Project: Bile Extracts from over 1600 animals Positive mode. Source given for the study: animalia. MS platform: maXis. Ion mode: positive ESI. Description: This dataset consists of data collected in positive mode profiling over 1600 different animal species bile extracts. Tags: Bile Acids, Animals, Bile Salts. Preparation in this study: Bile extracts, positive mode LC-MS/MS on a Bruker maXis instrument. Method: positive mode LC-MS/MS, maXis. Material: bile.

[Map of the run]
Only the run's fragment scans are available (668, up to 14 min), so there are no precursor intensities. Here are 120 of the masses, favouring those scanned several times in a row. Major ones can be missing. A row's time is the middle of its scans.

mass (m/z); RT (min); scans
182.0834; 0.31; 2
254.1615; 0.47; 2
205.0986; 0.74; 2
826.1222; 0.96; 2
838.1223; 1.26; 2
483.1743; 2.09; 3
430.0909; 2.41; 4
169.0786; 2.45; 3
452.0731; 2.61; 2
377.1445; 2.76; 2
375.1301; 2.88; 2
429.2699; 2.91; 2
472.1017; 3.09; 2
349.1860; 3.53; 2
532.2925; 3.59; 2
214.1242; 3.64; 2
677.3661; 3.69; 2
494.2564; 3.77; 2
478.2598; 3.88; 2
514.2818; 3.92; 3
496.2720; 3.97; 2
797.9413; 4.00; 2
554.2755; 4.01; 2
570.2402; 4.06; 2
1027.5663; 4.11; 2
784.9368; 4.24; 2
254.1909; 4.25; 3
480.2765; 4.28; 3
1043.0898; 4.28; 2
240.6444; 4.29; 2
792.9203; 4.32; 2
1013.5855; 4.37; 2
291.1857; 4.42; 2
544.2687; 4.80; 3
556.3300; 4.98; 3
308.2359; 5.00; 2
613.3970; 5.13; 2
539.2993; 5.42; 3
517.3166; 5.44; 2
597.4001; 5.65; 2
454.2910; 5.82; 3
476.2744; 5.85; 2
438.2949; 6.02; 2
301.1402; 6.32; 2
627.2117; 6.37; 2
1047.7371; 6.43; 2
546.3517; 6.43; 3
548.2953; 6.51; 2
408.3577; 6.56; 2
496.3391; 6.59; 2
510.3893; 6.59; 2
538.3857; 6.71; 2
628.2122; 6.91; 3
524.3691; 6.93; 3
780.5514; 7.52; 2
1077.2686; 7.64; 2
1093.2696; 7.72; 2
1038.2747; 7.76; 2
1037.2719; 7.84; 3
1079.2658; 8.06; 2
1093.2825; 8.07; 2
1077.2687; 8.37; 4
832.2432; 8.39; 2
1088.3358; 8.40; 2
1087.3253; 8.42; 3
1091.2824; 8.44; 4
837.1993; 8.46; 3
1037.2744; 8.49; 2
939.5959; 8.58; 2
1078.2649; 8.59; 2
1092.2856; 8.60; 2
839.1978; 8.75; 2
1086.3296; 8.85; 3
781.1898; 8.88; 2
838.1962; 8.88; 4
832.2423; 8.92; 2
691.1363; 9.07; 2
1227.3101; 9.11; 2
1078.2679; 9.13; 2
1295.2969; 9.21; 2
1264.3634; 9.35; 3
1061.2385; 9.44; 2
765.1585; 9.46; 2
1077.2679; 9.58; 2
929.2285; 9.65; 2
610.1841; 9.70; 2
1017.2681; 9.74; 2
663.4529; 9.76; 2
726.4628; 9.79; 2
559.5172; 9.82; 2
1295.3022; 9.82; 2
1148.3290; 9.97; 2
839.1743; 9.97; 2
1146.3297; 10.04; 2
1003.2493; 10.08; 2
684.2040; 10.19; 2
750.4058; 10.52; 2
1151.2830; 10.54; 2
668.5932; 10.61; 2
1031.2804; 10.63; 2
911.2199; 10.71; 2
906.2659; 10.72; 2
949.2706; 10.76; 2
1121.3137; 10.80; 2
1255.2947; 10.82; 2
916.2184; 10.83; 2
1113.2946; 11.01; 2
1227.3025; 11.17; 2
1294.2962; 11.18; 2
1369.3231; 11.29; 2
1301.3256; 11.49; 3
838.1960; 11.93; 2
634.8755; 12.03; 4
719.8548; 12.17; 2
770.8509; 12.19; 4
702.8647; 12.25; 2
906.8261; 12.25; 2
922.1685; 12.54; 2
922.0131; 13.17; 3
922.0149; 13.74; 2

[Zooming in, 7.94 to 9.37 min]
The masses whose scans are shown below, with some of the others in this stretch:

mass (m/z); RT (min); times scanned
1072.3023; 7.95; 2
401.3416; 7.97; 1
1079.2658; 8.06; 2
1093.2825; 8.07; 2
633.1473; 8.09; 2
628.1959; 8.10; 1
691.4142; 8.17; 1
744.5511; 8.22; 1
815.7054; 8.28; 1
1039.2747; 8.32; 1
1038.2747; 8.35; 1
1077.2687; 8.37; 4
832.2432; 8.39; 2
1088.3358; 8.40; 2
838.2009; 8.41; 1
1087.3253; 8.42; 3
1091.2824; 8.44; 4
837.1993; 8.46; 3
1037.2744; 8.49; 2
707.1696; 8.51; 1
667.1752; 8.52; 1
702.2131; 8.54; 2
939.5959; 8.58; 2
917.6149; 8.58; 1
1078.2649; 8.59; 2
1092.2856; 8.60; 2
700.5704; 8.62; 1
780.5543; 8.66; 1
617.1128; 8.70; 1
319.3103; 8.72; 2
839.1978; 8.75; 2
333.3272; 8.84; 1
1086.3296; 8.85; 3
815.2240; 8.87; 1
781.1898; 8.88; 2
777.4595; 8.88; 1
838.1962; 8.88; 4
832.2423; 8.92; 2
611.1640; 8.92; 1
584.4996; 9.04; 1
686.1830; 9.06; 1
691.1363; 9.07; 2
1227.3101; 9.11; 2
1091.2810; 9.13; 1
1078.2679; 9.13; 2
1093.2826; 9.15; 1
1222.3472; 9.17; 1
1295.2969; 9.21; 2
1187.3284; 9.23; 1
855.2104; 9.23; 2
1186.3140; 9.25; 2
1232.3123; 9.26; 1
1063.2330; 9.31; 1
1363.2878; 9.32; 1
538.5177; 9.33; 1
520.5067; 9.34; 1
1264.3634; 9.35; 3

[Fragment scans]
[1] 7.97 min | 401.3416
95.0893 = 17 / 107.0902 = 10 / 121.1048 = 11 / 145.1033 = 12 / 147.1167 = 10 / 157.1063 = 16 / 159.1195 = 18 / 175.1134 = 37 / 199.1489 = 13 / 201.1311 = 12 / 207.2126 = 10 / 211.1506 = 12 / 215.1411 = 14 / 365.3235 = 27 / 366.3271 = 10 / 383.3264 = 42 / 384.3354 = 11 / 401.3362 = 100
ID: Precursor loses 2 H2O to 365.3235.

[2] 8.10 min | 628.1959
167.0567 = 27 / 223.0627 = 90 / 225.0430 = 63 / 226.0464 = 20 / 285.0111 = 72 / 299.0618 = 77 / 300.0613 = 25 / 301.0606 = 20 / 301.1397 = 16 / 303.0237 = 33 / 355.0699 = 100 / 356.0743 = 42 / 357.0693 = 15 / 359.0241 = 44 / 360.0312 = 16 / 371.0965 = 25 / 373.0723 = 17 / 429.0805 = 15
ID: Likely siloxane background ion. Estimated probability 0.95.

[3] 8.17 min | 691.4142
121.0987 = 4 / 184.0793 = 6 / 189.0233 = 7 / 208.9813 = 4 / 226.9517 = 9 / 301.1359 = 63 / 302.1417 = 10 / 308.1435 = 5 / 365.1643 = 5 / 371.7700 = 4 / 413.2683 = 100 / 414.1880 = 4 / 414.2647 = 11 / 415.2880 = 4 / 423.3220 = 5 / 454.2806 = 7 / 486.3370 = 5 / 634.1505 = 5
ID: C40H60NaO8+; most likely C40H60O8 as [M+Na]+. No structure assigned. This scan alone may not settle the call. Estimated probability 0.77.
Fragment ions: 423.3220: C27H44NaO2+ | 365.1643: C19H25O7+

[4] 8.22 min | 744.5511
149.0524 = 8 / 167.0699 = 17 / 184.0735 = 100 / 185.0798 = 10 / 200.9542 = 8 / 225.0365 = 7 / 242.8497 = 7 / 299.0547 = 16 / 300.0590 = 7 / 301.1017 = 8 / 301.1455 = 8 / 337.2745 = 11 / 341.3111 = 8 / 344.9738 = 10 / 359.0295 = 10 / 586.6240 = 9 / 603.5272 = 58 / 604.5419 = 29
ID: Best ion formula, uncertain: C41H79NO8P+. Estimated probability 0.76. Class: Glycerophospholipids.
Fragment ions: 604.5419: C35H75NO4P+ | 337.2745: C21H37O3+ | 184.0735: C5H15NO4P+ | 167.0699: C9H11O3+

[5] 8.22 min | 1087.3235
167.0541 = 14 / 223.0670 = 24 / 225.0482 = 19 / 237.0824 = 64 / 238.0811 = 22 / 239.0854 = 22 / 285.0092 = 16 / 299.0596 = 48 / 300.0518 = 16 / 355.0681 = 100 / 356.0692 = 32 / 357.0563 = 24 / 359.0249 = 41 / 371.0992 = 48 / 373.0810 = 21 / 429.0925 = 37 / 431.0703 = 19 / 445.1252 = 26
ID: Likely siloxane background ion. Estimated probability 0.95.

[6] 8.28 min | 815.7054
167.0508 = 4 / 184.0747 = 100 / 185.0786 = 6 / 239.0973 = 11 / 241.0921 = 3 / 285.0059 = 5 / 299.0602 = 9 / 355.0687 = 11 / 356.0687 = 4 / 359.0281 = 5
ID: C47H96N2O6P+; most likely C47H95N2O6P as [M+H]+. No structure assigned. Estimated probability 0.77.

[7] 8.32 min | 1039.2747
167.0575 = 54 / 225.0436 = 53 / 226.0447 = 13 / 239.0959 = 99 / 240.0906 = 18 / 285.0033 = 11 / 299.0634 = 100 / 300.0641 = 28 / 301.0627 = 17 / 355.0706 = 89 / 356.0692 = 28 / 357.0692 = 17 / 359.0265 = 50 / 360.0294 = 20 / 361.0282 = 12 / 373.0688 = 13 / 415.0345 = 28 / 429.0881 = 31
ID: Likely siloxane background ion. Estimated probability 0.95.

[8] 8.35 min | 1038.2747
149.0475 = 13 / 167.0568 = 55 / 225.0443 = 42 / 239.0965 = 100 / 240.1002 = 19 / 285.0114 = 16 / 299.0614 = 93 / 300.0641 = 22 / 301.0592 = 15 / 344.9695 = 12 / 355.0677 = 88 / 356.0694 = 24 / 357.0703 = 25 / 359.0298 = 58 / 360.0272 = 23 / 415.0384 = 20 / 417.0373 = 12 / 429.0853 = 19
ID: Likely siloxane background ion. Estimated probability 0.95.

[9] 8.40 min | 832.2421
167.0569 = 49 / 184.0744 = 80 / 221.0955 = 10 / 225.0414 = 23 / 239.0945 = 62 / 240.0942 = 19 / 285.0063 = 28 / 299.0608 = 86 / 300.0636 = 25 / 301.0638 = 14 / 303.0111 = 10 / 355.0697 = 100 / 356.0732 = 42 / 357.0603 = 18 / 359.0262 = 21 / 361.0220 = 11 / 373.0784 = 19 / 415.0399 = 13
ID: Likely siloxane background ion. Estimated probability 0.95.

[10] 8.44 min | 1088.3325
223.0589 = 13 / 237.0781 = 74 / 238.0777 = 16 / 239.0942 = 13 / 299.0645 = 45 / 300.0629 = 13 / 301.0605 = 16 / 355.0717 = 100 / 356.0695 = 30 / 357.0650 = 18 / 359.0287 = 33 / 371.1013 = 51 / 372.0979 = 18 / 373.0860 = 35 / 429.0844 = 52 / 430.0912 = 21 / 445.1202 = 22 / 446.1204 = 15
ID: Likely siloxane background ion. Estimated probability 0.95.

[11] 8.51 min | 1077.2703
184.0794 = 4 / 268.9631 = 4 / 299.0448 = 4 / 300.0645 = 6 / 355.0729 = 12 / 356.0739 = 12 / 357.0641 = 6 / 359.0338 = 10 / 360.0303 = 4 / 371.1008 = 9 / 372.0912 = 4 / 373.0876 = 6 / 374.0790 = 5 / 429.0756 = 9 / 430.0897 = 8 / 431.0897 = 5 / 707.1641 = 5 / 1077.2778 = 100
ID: Likely siloxane background ion. This scan alone may not settle the call. Estimated probability 0.93.

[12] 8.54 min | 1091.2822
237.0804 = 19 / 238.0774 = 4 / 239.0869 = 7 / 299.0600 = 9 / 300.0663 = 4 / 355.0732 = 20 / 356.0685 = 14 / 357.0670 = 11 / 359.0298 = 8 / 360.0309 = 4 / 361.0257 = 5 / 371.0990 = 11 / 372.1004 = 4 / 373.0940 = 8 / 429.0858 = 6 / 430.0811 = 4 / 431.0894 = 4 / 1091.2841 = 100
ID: Likely siloxane background ion. Estimated probability 0.95.

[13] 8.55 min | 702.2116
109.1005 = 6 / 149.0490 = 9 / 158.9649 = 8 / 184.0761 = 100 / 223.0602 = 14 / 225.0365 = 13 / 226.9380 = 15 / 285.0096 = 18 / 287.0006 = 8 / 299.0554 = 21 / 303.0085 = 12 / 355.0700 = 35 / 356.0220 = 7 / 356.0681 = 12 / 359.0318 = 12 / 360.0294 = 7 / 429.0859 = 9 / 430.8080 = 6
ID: Likely siloxane background ion. This scan alone may not settle the call. Estimated probability 0.93.

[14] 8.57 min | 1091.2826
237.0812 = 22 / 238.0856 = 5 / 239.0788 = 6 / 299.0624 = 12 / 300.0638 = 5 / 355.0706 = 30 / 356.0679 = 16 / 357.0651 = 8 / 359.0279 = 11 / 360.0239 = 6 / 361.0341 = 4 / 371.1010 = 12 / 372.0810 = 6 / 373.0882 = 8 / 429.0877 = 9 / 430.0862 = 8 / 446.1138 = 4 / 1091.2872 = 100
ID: Likely siloxane background ion. Estimated probability 0.95.

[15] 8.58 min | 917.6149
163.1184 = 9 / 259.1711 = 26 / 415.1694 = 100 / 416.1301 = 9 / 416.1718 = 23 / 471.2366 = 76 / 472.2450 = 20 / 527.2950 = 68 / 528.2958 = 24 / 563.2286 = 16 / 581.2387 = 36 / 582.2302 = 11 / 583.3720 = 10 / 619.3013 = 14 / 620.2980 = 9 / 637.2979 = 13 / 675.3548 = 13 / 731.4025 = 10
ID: [M+H]+ of C56H84O10; best candidate, uncertain: CC(C)(C)c1cc(CCC(=O)OCC(CO)(COC(=O)CCc2cc(C(C)(C)C)c(O)c(C(C)(C)C)c2)COC(=O)CCc2cc(C(C)(C)C)c(O)c(C(C)(C)C)c2)cc(C(C)(C)C)c1O. This scan alone may not settle the call. Estimated probability 0.68.
Fragment ions: 675.3548: C40H51O9+ | 637.2979: C36H45O10+ | 583.3720: C35H51O7+ | 581.2387: C32H37O10+ | 563.2286: C32H35O9+ | 415.1694: C30H23O2+ | 259.1711: C17H23O2+
Candidates for C56H84O10 [M+H]+, with the chance of each: 68% CC(C)(C)c1cc(CCC(=O)OCC(CO)(COC(=O)CCc2cc(C(C)(C)C)c(O)c(C(C)(C)C)c2)COC(=O)CCc2cc(C(C)(C)C)c(O)c(C(C)(C)C)c2)cc(C(C)(C)C)c1O | 32% other

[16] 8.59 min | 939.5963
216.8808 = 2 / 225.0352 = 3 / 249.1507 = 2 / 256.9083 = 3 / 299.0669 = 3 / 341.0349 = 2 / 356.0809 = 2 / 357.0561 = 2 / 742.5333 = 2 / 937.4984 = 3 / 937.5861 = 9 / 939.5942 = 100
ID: Elutes with scan 15, and the two masses fit one molecule, C56H84O10, as [M+H]+ there and [M+Na]+ here. Without that clue: Best ion formula, uncertain: C51H88O13P+. This scan alone may not settle the call.

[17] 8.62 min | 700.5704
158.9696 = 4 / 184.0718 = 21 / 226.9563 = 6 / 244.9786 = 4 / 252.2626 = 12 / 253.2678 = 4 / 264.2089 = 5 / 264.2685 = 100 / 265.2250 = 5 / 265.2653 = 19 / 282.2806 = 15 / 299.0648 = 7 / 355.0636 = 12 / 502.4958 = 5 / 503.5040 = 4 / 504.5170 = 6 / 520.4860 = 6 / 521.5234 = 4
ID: Lipid: HexCer 18:1;O2/16:0 (C40H77NO8, [M+H]+). Double-bond positions are not determined.
Fragment ions: 520.4860: C37H62N+ | 504.5170: C34H66NO+ | 502.4958: C34H64NO+ | 282.2806: C18H36NO+ | 264.2685: C18H34N+

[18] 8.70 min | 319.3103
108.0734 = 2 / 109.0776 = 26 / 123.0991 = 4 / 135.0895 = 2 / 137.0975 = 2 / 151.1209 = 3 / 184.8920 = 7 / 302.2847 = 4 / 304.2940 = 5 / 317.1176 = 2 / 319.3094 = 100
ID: Best ion formula, uncertain: C21H39N2+. This scan alone may not settle the call. Estimated probability 0.75.
Fragment ions: 319.3094: C21H39N2+ precursor | 302.2847: C21H36N+ loss of NH3 | 109.0776: C6H9N2+

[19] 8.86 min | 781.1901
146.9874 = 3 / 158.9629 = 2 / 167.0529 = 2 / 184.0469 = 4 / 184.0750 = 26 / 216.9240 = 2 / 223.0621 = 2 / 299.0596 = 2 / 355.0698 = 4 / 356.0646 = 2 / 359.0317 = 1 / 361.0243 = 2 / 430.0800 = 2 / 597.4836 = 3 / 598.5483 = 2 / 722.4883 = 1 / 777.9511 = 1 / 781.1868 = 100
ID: Likely siloxane background ion. This scan alone may not settle the call. Estimated probability 0.93.

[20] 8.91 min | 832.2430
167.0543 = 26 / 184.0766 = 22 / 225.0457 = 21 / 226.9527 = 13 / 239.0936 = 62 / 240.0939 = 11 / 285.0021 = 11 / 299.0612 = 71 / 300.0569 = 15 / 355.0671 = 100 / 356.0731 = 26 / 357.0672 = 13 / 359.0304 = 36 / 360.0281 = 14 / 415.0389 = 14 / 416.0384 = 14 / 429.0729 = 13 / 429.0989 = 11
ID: Likely siloxane background ion. Estimated probability 0.95.

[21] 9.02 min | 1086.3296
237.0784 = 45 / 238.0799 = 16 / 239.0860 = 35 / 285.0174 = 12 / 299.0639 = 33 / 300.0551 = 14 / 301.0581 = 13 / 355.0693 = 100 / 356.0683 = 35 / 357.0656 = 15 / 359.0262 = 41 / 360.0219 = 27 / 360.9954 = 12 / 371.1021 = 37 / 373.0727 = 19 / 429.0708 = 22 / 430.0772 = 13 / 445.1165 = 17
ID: Likely siloxane background ion. This scan alone may not settle the call. Estimated probability 0.90.

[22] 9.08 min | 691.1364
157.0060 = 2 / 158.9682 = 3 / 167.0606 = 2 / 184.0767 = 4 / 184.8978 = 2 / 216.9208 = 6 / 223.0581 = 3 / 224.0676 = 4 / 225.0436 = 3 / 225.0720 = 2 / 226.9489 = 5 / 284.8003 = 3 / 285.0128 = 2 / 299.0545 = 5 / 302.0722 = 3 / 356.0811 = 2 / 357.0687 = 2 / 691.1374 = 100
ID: Likely inorganic or metal-containing ion. This scan alone may not settle the call. Estimated probability 0.78.

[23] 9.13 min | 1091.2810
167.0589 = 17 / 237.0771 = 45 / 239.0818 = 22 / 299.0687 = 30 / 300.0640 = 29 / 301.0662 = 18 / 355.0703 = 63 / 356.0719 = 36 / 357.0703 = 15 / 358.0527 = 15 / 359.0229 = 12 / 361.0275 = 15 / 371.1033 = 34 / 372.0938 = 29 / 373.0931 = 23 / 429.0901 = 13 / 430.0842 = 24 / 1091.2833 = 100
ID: Likely siloxane background ion. This scan alone may not settle the call. Estimated probability 0.93.

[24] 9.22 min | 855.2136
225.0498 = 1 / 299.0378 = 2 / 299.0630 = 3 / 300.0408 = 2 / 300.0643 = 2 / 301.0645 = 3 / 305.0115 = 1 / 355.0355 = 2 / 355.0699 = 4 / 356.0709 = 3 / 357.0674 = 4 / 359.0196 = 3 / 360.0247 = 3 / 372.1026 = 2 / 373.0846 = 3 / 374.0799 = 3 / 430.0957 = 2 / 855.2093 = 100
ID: Best ion formula, uncertain: C42H40NaO18+. This scan alone may not settle the call. Estimated probability 0.71.

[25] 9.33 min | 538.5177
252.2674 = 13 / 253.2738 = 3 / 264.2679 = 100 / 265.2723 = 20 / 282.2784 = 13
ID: The fragments point to ceramide: Cer 18:1;O2/16:0, C34H67NO3, [M+H]+.
Fragment ions: 282.2784: C18H36NO+ | 264.2679: C18H34N+ | 252.2674: C17H34N+

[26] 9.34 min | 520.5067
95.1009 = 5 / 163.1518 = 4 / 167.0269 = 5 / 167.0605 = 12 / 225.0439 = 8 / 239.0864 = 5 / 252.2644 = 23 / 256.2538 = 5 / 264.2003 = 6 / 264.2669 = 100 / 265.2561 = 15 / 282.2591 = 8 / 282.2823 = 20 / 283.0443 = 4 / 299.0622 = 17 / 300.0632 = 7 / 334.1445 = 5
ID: Lipid: Cer 18:1;O2/16:0 (C34H67NO3, [M+H-H2O]+). Double-bond positions are not determined.
Fragment ions: 282.2823: C18H36NO+ | 265.2561: C18H33O+ | 264.2669: C18H34N+

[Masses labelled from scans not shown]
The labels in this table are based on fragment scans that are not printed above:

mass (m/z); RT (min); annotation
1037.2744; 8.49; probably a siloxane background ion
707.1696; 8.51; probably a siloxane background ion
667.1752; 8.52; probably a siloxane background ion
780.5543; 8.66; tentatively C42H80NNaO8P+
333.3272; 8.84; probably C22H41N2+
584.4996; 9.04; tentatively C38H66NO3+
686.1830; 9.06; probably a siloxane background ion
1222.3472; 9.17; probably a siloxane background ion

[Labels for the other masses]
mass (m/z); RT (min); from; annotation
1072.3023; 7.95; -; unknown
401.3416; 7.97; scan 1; unknown
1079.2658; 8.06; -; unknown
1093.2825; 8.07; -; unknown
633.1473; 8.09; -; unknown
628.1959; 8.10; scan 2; probably a siloxane background ion
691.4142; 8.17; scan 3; probably C40H60O8 [M+Na]+
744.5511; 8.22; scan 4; tentatively C41H79NO8P+
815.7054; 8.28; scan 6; probably C47H95N2O6P [M+H]+
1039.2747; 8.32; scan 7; probably a siloxane background ion
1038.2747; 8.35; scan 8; probably a siloxane background ion
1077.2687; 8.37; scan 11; probably a siloxane background ion
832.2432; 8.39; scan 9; probably a siloxane background ion
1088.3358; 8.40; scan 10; probably a siloxane background ion
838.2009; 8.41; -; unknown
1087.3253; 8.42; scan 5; probably a siloxane background ion
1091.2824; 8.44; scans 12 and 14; probably a siloxane background ion
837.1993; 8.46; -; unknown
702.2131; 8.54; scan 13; probably a siloxane background ion
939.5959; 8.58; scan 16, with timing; tentatively C51H88O13P+, though it may just be [M+Na]+ of the molecule that gives 917.6149 (C56H84O10), usually a lab contaminant
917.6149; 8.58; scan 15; tentatively CC(C)(C)c1cc(CCC(=O)OCC(CO)(COC(=O)CCc2cc(C(C)(C)C)c(O)c(C(C)(C)C)c2)COC(=O)CCc2cc(C(C)(C)C)c(O)c(C(C)(C)C)c2)cc(C(C)(C)C)c1O, C56H84O10 [M+H]+, usually a lab contaminant
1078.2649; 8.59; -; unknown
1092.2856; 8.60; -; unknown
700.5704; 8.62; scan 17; HexCer 18:1;O2/16:0, C40H77NO8 [M+H]+
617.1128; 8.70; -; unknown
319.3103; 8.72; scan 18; tentatively C21H39N2+
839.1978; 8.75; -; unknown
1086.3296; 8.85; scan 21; probably a siloxane background ion
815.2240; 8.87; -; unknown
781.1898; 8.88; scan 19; probably a siloxane background ion
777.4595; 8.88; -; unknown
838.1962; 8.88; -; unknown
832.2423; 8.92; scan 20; probably a siloxane background ion
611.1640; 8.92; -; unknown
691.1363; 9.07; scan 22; probably an inorganic or metal-containing ion
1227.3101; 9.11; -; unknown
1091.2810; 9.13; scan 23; probably a siloxane background ion
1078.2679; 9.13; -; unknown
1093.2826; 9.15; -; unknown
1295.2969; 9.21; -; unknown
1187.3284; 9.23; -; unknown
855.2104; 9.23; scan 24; tentatively C42H40NaO18+
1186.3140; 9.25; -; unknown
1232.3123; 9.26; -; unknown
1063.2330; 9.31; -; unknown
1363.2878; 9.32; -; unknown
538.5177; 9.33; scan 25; Cer 18:1;O2/16:0, C34H67NO3 [M+H]+
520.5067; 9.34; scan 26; Cer 18:1;O2/16:0, C34H67NO3 [M+H-H2O]+
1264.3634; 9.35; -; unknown